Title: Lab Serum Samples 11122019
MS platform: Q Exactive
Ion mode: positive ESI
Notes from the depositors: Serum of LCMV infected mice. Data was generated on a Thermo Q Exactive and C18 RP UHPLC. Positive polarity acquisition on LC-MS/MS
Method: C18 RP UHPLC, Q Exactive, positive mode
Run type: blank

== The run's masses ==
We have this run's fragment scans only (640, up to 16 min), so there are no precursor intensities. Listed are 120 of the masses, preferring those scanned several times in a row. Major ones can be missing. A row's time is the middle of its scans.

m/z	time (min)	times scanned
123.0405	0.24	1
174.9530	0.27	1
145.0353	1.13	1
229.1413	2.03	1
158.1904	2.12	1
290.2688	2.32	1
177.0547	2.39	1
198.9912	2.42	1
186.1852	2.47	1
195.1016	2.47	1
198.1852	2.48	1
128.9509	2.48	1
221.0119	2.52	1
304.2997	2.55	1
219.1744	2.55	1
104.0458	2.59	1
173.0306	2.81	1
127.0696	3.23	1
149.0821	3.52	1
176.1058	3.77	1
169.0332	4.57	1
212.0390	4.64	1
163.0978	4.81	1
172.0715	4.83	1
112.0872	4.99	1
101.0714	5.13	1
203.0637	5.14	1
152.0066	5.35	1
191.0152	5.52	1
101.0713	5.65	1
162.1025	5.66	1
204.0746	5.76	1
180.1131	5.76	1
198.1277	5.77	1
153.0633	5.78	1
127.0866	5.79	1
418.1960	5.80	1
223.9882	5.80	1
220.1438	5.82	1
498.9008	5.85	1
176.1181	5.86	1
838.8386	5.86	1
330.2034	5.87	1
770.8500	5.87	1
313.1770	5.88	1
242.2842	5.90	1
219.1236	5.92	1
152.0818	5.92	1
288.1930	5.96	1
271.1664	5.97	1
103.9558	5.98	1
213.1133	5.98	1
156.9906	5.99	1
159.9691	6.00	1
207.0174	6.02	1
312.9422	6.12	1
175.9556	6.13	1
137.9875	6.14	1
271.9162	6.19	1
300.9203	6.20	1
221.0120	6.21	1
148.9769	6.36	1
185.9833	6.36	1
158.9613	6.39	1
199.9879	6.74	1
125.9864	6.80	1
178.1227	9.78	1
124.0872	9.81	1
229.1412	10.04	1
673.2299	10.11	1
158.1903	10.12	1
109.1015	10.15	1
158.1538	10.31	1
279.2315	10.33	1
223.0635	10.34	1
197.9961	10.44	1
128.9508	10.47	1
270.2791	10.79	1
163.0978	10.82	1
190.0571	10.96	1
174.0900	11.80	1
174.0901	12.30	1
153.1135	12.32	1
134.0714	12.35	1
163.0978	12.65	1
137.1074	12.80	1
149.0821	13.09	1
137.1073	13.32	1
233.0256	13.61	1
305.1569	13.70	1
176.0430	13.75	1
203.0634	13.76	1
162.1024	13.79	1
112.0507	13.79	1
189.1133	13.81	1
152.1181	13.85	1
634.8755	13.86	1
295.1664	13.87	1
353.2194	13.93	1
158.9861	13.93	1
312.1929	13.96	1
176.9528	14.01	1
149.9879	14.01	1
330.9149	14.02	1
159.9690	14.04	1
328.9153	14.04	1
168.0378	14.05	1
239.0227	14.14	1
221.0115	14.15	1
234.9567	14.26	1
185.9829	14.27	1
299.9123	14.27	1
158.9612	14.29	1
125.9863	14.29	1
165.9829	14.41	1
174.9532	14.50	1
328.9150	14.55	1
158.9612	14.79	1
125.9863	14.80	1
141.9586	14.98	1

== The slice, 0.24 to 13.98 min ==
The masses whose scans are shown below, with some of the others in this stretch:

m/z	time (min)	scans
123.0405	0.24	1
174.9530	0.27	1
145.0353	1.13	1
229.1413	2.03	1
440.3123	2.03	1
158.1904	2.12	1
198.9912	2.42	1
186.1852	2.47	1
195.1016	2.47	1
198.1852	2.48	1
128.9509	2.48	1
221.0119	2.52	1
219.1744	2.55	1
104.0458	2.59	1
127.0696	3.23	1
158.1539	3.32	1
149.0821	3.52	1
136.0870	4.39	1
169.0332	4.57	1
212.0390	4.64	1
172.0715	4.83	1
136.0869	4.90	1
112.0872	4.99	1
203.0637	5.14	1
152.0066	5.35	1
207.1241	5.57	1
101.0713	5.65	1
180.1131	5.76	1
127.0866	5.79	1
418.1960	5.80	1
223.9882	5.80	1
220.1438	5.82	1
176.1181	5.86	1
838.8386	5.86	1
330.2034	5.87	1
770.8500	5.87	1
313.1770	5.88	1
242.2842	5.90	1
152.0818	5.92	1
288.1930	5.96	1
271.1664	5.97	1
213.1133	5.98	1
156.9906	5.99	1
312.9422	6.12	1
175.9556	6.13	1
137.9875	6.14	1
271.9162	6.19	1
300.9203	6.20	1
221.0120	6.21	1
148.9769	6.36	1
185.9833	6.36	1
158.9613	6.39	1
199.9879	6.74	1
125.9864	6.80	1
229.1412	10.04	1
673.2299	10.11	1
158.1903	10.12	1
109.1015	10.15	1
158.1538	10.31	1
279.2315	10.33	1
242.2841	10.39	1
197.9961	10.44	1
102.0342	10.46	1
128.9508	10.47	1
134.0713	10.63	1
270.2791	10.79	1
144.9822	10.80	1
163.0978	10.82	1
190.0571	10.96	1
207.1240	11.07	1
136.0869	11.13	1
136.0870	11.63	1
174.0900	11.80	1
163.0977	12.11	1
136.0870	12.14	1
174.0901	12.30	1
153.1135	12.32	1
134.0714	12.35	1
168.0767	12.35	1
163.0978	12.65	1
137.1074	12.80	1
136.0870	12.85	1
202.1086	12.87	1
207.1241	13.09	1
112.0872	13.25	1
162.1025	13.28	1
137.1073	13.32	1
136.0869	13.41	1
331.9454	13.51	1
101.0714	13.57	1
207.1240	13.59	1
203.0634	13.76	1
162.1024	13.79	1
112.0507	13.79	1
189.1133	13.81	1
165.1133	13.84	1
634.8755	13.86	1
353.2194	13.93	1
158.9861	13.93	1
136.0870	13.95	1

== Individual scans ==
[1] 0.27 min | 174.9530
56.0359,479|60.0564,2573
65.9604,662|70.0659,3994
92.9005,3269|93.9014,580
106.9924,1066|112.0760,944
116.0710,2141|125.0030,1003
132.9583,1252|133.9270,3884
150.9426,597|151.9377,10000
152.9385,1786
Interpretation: Unassigned.

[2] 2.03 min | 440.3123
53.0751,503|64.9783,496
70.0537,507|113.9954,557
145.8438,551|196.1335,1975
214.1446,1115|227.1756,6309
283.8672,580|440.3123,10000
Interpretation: Candidate ion formulas, none certain: C23H42N3O5+ 0.37.

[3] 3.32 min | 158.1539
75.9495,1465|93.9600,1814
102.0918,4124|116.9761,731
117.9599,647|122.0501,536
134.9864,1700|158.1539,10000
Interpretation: Ion C9H20NO+, likely [M+H]+ of C9H19NO; structure open.

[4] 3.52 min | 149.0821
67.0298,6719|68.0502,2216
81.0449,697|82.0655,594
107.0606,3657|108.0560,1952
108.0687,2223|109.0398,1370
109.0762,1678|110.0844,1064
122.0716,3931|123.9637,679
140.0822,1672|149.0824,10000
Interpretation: Ion C7H9N4+, likely [M+H]+ of C7H8N4; structure open.
Assigned peaks: m/z 149.0824 C7H9N4+ precursor; m/z 122.0716 C6H8N3+; m/z 109.0762 C6H9N2+; m/z 108.0687 C6H8N2+•; m/z 108.0560 C5H6N3+; m/z 107.0606 C6H7N2+; m/z 82.0655 C5H8N+; m/z 81.0449 C4H5N2+; m/z 68.0502 C4H6N+; m/z 67.0298 C3H3N2+
Chance of each structure for C7H8N4 [M+H]+: (4,6-Dimethylpyrimidin-2-yl)cyanamide, Cc1cc(C)nc(NC#N)n1, p=0.08; (2,6-dimethylpyrimidin-4-yl)cyanamide, Cc1cc(NC#N)nc(C)n1, p=0.08; 5,7-dimethyl-[1,2,4]triazolo[1,5-a]pyrimidine, Cc1cc(C)n2ncnc2n1, p=0.06; other, p=0.78

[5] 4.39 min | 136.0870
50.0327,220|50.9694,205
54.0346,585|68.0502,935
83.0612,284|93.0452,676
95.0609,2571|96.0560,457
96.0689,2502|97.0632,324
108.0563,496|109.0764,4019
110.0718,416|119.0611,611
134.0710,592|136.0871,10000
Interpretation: Ion formula C7H10N3+; adduct and structure open.
Assigned peaks: m/z 136.0871 C7H10N3+ precursor; m/z 119.0611 C7H7N2+; m/z 110.0718 C5H8N3+; m/z 109.0764 C6H9N2+; m/z 108.0563 C5H6N3+; m/z 96.0560 C4H6N3+; m/z 95.0609 C5H7N2+; m/z 93.0452 C5H5N2+; m/z 83.0612 C4H7N2+; m/z 68.0502 C4H6N+; m/z 54.0346 C3H4N+

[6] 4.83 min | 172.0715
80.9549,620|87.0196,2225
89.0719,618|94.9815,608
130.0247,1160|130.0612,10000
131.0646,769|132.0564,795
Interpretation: Ion C6H10N3O3+, likely [M+H]+ of C6H9N3O3; structure open.
Assigned peaks: m/z 130.0612 C4H8N3O2+; m/z 130.0247 C3H4N3O3+; m/z 89.0719 C3H9N2O+; m/z 87.0196 C2H3N2O2+

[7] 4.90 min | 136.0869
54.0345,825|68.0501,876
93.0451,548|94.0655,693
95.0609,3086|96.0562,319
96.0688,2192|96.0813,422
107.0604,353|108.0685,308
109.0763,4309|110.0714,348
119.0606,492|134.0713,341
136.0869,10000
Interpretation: Ion formula C7H10N3+; adduct and structure open.
Assigned peaks: m/z 136.0869 C7H10N3+ precursor; m/z 119.0606 C7H7N2+; m/z 110.0714 C5H8N3+; m/z 109.0763 C6H9N2+; m/z 107.0604 C6H7N2+; m/z 96.0813 C6H10N+; m/z 96.0562 C4H6N3+; m/z 95.0609 C5H7N2+; m/z 94.0655 C6H8N+; m/z 93.0451 C5H5N2+; m/z 68.0501 C4H6N+; m/z 54.0345 C3H4N+

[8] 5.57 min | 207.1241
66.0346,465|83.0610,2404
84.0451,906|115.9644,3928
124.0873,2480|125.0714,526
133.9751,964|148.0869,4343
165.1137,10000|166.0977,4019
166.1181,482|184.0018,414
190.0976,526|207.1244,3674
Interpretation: Ion formula C10H15N4O+; adduct and structure open.
Assigned peaks: m/z 207.1244 C10H15N4O+ precursor; m/z 190.0976 C10H12N3O+; m/z 166.0977 C8H12N3O+; m/z 165.1137 C8H13N4+; m/z 148.0869 C8H10N3+; m/z 125.0714 C6H9N2O+; m/z 124.0873 C6H10N3+; m/z 84.0451 C4H6NO+; m/z 83.0610 C4H7N2+; m/z 66.0346 C4H4N+

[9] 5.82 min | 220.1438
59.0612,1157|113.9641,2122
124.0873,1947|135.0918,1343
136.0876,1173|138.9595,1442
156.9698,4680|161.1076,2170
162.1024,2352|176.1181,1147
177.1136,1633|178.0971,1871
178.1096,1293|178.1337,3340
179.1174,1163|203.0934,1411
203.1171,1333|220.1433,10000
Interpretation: Mass differences fit NH3 to 203.1171, C2H2O to 178.1337, C3H6 to 178.0971. Low-mass fragments fit 161.1076 C10H13N2+, 136.0876 C7H10N3+, 135.0918 C8H11N2+, 124.0873 C6H10N3+.

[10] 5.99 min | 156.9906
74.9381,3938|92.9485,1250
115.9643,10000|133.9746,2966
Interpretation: Likely inorganic or metal-containing ion.

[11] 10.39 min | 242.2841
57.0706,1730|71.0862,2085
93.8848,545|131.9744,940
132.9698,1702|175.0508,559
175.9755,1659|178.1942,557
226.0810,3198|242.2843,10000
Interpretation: Ion formula C16H36N+; adduct and structure open.

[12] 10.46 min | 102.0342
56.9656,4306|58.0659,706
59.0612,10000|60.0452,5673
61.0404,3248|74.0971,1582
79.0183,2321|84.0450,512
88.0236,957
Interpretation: No confident match or formula.

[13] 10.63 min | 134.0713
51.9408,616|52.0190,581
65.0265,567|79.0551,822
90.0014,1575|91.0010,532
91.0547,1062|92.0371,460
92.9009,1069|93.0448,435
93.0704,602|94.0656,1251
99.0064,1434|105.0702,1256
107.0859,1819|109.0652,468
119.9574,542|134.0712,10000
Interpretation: Ion formula C7H8N3+; adduct and structure open. A better scan would help confirm this.

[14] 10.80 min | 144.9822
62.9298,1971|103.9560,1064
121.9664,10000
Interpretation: Likely inorganic or metal-containing ion.

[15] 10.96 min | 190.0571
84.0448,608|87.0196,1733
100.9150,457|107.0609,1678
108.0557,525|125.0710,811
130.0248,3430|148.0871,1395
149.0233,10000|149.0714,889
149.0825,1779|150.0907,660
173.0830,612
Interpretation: Ion formula probably C4H8N5O4+. Another ion of the same compound would help confirm this. Some main peaks are unassigned, so the spectrum may be mixed.

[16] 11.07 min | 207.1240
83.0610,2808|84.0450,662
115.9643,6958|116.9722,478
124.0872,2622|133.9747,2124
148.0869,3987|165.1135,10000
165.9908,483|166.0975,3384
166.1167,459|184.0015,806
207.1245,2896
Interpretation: Ion formula C10H15N4O+; adduct and structure open.
Assigned peaks: m/z 207.1245 C10H15N4O+ precursor; m/z 166.0975 C8H12N3O+; m/z 165.1135 C8H13N4+; m/z 148.0869 C8H10N3+; m/z 124.0872 C6H10N3+; m/z 84.0450 C4H6NO+; m/z 83.0610 C4H7N2+

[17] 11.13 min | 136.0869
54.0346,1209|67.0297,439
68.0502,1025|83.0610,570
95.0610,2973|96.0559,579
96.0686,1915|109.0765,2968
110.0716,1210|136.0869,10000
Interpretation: Ion formula C7H10N3+; adduct and structure open.
Assigned peaks: m/z 136.0869 C7H10N3+ precursor; m/z 110.0716 C5H8N3+; m/z 109.0765 C6H9N2+; m/z 96.0559 C4H6N3+; m/z 95.0610 C5H7N2+; m/z 83.0610 C4H7N2+; m/z 68.0502 C4H6N+; m/z 67.0297 C3H3N2+; m/z 54.0346 C3H4N+

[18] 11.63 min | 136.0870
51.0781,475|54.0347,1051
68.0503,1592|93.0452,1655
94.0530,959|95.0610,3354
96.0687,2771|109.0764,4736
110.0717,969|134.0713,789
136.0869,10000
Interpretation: Ion formula C7H10N3+; adduct and structure open.
Assigned peaks: m/z 136.0869 C7H10N3+ precursor; m/z 110.0717 C5H8N3+; m/z 109.0764 C6H9N2+; m/z 95.0610 C5H7N2+; m/z 94.0530 C5H6N2+•; m/z 93.0452 C5H5N2+; m/z 68.0503 C4H6N+; m/z 54.0347 C3H4N+

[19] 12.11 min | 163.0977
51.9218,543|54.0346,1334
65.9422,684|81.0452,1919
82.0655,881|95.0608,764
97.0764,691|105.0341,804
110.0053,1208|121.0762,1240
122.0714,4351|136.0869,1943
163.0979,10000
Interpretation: Ion formula C8H11N4+; adduct and structure open.
Assigned peaks: m/z 163.0979 C8H11N4+ precursor; m/z 136.0869 C7H10N3+; m/z 122.0714 C6H8N3+; m/z 121.0762 C7H9N2+; m/z 97.0764 C5H9N2+; m/z 95.0608 C5H7N2+; m/z 82.0655 C5H8N+; m/z 81.0452 C4H5N2+; m/z 54.0346 C3H4N+

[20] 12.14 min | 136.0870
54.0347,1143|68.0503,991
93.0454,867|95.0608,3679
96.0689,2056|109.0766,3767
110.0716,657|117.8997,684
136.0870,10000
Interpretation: Ion formula C7H10N3+; adduct and structure open.
Assigned peaks: m/z 136.0870 C7H10N3+ precursor; m/z 110.0716 C5H8N3+; m/z 109.0766 C6H9N2+; m/z 95.0608 C5H7N2+; m/z 93.0454 C5H5N2+; m/z 68.0503 C4H6N+; m/z 54.0347 C3H4N+

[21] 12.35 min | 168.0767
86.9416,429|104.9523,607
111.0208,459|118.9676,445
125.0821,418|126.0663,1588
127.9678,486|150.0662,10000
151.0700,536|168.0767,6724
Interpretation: Ion C7H10N3O2+, likely [M+H]+ of C7H9N3O2; structure open.
Assigned peaks: m/z 168.0767 C7H10N3O2+ precursor; m/z 150.0662 C7H8N3O+; m/z 126.0663 C5H8N3O+
Chance of each structure for C7H9N3O2 [M+H]+: N-(6-methoxypyrimidin-4-yl)acetamide, COc1cc(NC(C)=O)ncn1, p=0.06; CC(=O)c1c(N)nc(C)[nH]c1=O (in silico), p=0.04; N-(2-methyl-6-oxo-1H-pyrimidin-4-yl)acetamide, CC(=O)Nc1cc(=O)[nH]c(C)n1 (in silico), p=0.03; other, p=0.87

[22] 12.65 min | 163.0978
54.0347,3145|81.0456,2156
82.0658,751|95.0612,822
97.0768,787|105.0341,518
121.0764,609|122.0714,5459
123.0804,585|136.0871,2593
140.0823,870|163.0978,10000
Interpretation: Ion formula C8H11N4+; adduct and structure open.
Assigned peaks: m/z 163.0978 C8H11N4+ precursor; m/z 136.0871 C7H10N3+; m/z 123.0804 C6H9N3+•; m/z 122.0714 C6H8N3+; m/z 121.0764 C7H9N2+; m/z 97.0768 C5H9N2+; m/z 95.0612 C5H7N2+; m/z 82.0658 C5H8N+; m/z 81.0456 C4H5N2+; m/z 54.0347 C3H4N+

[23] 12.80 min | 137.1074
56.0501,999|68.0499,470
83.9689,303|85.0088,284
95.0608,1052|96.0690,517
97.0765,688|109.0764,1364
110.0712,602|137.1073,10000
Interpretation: Ion formula C8H13N2+; adduct and structure open. A better scan would help confirm this.
Assigned peaks: m/z 137.1073 C8H13N2+ precursor; m/z 109.0764 C6H9N2+; m/z 97.0765 C5H9N2+; m/z 95.0608 C5H7N2+; m/z 68.0499 C4H6N+; m/z 56.0501 C3H6N+

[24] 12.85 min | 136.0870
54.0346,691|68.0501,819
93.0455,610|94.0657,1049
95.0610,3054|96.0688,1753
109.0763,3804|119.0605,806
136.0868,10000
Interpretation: Ion formula C7H10N3+; adduct and structure open.
Assigned peaks: m/z 136.0868 C7H10N3+ precursor; m/z 119.0605 C7H7N2+; m/z 109.0763 C6H9N2+; m/z 95.0610 C5H7N2+; m/z 94.0657 C6H8N+; m/z 93.0455 C5H5N2+; m/z 68.0501 C4H6N+; m/z 54.0346 C3H4N+

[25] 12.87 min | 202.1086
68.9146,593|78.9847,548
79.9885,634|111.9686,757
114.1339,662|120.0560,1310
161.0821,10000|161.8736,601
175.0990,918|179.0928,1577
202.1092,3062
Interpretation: Ion formula C10H12N5+; adduct and structure open. A better scan would help confirm this.
Assigned peaks: m/z 202.1092 C10H12N5+ precursor; m/z 175.0990 C9H11N4+; m/z 161.0821 C8H9N4+; m/z 120.0560 C6H6N3+

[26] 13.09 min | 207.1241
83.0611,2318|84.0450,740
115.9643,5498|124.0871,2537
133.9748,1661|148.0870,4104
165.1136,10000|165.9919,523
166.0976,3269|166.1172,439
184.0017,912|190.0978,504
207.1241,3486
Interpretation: Ion formula C10H15N4O+; adduct and structure open.
Assigned peaks: m/z 207.1241 C10H15N4O+ precursor; m/z 190.0978 C10H12N3O+; m/z 166.0976 C8H12N3O+; m/z 165.1136 C8H13N4+; m/z 148.0870 C8H10N3+; m/z 124.0871 C6H10N3+; m/z 84.0450 C4H6NO+; m/z 83.0611 C4H7N2+

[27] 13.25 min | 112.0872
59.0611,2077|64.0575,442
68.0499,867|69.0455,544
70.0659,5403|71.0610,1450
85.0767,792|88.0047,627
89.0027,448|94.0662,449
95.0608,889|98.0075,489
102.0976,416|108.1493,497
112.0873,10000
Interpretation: Ion C5H10N3+, likely [M+H]+ of C5H9N3; structure open.
Assigned peaks: m/z 112.0873 C5H10N3+ precursor; m/z 95.0608 C5H7N2+; m/z 85.0767 C4H9N2+; m/z 71.0610 C3H7N2+; m/z 70.0659 C4H8N+; m/z 69.0455 C3H5N2+; m/z 68.0499 C4H6N+; m/z 59.0611 C2H7N2+

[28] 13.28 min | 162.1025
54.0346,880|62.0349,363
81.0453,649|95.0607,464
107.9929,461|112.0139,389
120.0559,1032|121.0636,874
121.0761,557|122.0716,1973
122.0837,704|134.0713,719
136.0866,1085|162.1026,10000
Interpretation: Ion formula C9H12N3+; adduct and structure open.
Assigned peaks: m/z 162.1026 C9H12N3+ precursor; m/z 136.0866 C7H10N3+; m/z 134.0713 C7H8N3+; m/z 122.0837 C7H10N2+•; m/z 122.0716 C6H8N3+; m/z 121.0761 C7H9N2+; m/z 121.0636 C6H7N3+•; m/z 120.0559 C6H6N3+; m/z 95.0607 C5H7N2+; m/z 81.0453 C4H5N2+; m/z 54.0346 C3H4N+
Chance of each structure for C9H11N3 [M+H]+: 3-[2-cyanoethyl(prop-2-ynyl)amino]propanenitrile, C#CCN(CCC#N)CCC#N, p=0.16; other, p=0.84

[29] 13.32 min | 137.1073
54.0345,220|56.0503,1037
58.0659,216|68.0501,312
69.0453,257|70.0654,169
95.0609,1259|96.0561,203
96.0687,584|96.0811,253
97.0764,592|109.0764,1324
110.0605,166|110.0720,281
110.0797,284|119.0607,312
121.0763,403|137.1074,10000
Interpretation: Ion formula C8H13N2+; adduct and structure open.
Assigned peaks: m/z 137.1074 C8H13N2+ precursor; m/z 121.0763 C7H9N2+; m/z 109.0764 C6H9N2+; m/z 97.0764 C5H9N2+; m/z 96.0811 C6H10N+; m/z 95.0609 C5H7N2+; m/z 70.0654 C4H8N+; m/z 69.0453 C3H5N2+; m/z 68.0501 C4H6N+; m/z 58.0659 C3H8N+; m/z 56.0503 C3H6N+; m/z 54.0345 C3H4N+

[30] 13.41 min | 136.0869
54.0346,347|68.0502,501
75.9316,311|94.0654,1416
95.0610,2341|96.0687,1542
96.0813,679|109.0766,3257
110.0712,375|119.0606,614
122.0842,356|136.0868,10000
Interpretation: Ion formula C7H10N3+; adduct and structure open.
Assigned peaks: m/z 136.0868 C7H10N3+ precursor; m/z 119.0606 C7H7N2+; m/z 110.0712 C5H8N3+; m/z 109.0766 C6H9N2+; m/z 96.0813 C6H10N+; m/z 95.0610 C5H7N2+; m/z 94.0654 C6H8N+; m/z 68.0502 C4H6N+; m/z 54.0346 C3H4N+

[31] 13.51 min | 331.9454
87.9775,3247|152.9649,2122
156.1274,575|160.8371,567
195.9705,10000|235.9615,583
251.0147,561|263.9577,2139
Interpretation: Likely inorganic or metal-containing ion.

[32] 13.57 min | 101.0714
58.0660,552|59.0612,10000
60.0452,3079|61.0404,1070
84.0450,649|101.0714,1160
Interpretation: Ion formula C4H9N2O+; adduct and structure open.
Assigned peaks: m/z 101.0714 C4H9N2O+ precursor; m/z 84.0450 C4H6NO+; m/z 60.0452 C2H6NO+; m/z 59.0612 C2H7N2+; m/z 58.0660 C3H8N+

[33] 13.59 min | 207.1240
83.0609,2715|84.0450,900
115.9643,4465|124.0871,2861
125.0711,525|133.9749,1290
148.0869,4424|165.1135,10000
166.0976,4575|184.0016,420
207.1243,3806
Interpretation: Ion formula C10H15N4O+; adduct and structure open.
Assigned peaks: m/z 207.1243 C10H15N4O+ precursor; m/z 166.0976 C8H12N3O+; m/z 165.1135 C8H13N4+; m/z 148.0869 C8H10N3+; m/z 125.0711 C6H9N2O+; m/z 124.0871 C6H10N3+; m/z 84.0450 C4H6NO+; m/z 83.0609 C4H7N2+

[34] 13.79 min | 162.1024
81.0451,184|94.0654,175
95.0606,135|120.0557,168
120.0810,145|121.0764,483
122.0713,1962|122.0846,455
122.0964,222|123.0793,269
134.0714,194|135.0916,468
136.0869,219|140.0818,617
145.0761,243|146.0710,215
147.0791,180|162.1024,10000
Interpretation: Ion formula C9H12N3+; adduct and structure open.
Assigned peaks: m/z 162.1024 C9H12N3+ precursor; m/z 146.0710 C8H8N3+; m/z 145.0761 C9H9N2+; m/z 136.0869 C7H10N3+; m/z 135.0916 C8H11N2+; m/z 134.0714 C7H8N3+; m/z 123.0793 C6H9N3+•; m/z 122.0964 C8H12N+; m/z 122.0846 C7H10N2+•; m/z 122.0713 C6H8N3+; m/z 121.0764 C7H9N2+; m/z 120.0810 C8H10N+; m/z 120.0557 C6H6N3+; m/z 95.0606 C5H7N2+; m/z 94.0654 C6H8N+; m/z 81.0451 C4H5N2+

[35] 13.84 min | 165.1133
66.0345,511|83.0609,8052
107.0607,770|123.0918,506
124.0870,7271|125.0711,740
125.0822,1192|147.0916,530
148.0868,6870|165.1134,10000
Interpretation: Ion formula C8H13N4+; adduct and structure open.
Assigned peaks: m/z 165.1134 C8H13N4+ precursor; m/z 148.0868 C8H10N3+; m/z 125.0822 C5H9N4+; m/z 124.0870 C6H10N3+; m/z 123.0918 C7H11N2+; m/z 107.0607 C6H7N2+; m/z 83.0609 C4H7N2+; m/z 66.0345 C4H4N+

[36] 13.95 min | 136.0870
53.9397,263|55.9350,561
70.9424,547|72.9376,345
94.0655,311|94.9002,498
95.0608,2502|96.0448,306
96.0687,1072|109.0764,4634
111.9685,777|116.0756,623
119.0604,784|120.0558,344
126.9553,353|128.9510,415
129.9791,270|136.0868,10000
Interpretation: Ion formula C7H10N3+; adduct and structure open.
Assigned peaks: m/z 136.0868 C7H10N3+ precursor; m/z 120.0558 C6H6N3+; m/z 119.0604 C7H7N2+; m/z 109.0764 C6H9N2+; m/z 95.0608 C5H7N2+; m/z 94.0655 C6H8N+

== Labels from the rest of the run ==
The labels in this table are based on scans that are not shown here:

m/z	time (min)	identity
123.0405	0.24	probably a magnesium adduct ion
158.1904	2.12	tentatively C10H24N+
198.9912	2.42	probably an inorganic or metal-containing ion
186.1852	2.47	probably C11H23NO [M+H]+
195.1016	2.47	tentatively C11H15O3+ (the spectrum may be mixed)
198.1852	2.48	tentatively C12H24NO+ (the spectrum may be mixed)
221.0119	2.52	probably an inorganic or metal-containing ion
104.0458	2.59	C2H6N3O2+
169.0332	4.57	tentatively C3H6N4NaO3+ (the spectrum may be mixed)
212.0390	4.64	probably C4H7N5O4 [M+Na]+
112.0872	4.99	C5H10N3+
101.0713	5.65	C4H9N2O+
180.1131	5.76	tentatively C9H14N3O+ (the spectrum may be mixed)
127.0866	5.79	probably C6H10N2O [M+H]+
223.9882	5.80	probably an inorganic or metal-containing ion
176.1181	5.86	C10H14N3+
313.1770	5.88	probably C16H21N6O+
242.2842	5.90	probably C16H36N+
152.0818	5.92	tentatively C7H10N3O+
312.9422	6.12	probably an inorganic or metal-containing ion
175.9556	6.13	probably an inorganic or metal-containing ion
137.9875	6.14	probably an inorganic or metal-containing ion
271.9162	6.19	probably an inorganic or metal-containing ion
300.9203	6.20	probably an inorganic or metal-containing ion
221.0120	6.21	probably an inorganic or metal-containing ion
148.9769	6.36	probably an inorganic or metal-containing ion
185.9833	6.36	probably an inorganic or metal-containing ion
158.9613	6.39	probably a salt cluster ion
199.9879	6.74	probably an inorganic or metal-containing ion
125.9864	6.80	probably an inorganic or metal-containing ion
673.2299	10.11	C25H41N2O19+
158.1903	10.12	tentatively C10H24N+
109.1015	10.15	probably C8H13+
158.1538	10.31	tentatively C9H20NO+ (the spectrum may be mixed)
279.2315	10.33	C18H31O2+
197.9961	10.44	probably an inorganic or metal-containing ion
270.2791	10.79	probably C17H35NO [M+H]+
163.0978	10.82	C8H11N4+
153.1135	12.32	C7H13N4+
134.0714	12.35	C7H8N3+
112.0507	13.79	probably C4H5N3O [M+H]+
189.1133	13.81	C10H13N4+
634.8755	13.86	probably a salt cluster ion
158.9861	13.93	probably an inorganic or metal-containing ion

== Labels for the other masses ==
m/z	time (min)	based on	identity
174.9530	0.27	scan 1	not assigned
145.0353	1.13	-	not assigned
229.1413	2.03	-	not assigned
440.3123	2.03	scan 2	not assigned
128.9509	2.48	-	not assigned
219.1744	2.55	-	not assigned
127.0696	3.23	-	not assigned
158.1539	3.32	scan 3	probably C9H19NO [M+H]+
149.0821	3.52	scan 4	probably C7H8N4 [M+H]+
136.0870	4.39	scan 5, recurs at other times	C7H10N3+ (perhaps background, or a peak's tail)
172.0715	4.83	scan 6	probably C6H9N3O3 [M+H]+
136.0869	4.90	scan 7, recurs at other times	C7H10N3+ (perhaps background, or a peak's tail)
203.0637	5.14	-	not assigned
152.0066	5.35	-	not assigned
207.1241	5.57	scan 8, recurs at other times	C10H15N4O+ (perhaps background, or a peak's tail)
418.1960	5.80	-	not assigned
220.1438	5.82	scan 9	not assigned
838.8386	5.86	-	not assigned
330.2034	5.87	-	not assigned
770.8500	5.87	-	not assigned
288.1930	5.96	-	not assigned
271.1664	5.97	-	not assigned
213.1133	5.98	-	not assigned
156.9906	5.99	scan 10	probably an inorganic or metal-containing ion
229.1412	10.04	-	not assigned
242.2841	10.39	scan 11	probably C16H36N+
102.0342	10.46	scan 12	not assigned
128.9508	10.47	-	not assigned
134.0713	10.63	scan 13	probably C7H8N3+
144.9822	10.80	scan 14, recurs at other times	probably an inorganic or metal-containing ion (perhaps background, or a peak's tail)
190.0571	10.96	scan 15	tentatively C4H8N5O4+ (the spectrum may be mixed)
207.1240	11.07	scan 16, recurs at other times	C10H15N4O+ (perhaps background, or a peak's tail)
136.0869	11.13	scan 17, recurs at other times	C7H10N3+ (perhaps background, or a peak's tail)
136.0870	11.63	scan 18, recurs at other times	C7H10N3+ (perhaps background, or a peak's tail)
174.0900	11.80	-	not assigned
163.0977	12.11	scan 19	C8H11N4+
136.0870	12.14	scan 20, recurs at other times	C7H10N3+ (perhaps background, or a peak's tail)
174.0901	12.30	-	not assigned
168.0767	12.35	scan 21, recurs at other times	probably C7H9N3O2 [M+H]+ (perhaps background, or a peak's tail)
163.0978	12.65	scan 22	C8H11N4+
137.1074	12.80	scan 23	probably C8H13N2+
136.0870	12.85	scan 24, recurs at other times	C7H10N3+ (perhaps background, or a peak's tail)
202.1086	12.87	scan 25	probably C10H12N5+
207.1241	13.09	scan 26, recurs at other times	C10H15N4O+ (perhaps background, or a peak's tail)
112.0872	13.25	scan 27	probably C5H9N3 [M+H]+
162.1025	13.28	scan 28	C9H12N3+
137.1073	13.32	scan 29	C8H13N2+
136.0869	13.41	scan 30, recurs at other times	C7H10N3+ (perhaps background, or a peak's tail)
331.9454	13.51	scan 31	probably an inorganic or metal-containing ion
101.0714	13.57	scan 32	C4H9N2O+
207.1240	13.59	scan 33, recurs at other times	C10H15N4O+ (perhaps background, or a peak's tail)
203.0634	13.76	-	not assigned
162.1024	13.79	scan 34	C9H12N3+
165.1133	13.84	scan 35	C8H13N4+
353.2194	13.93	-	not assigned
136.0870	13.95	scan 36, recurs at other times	C7H10N3+ (perhaps background, or a peak's tail)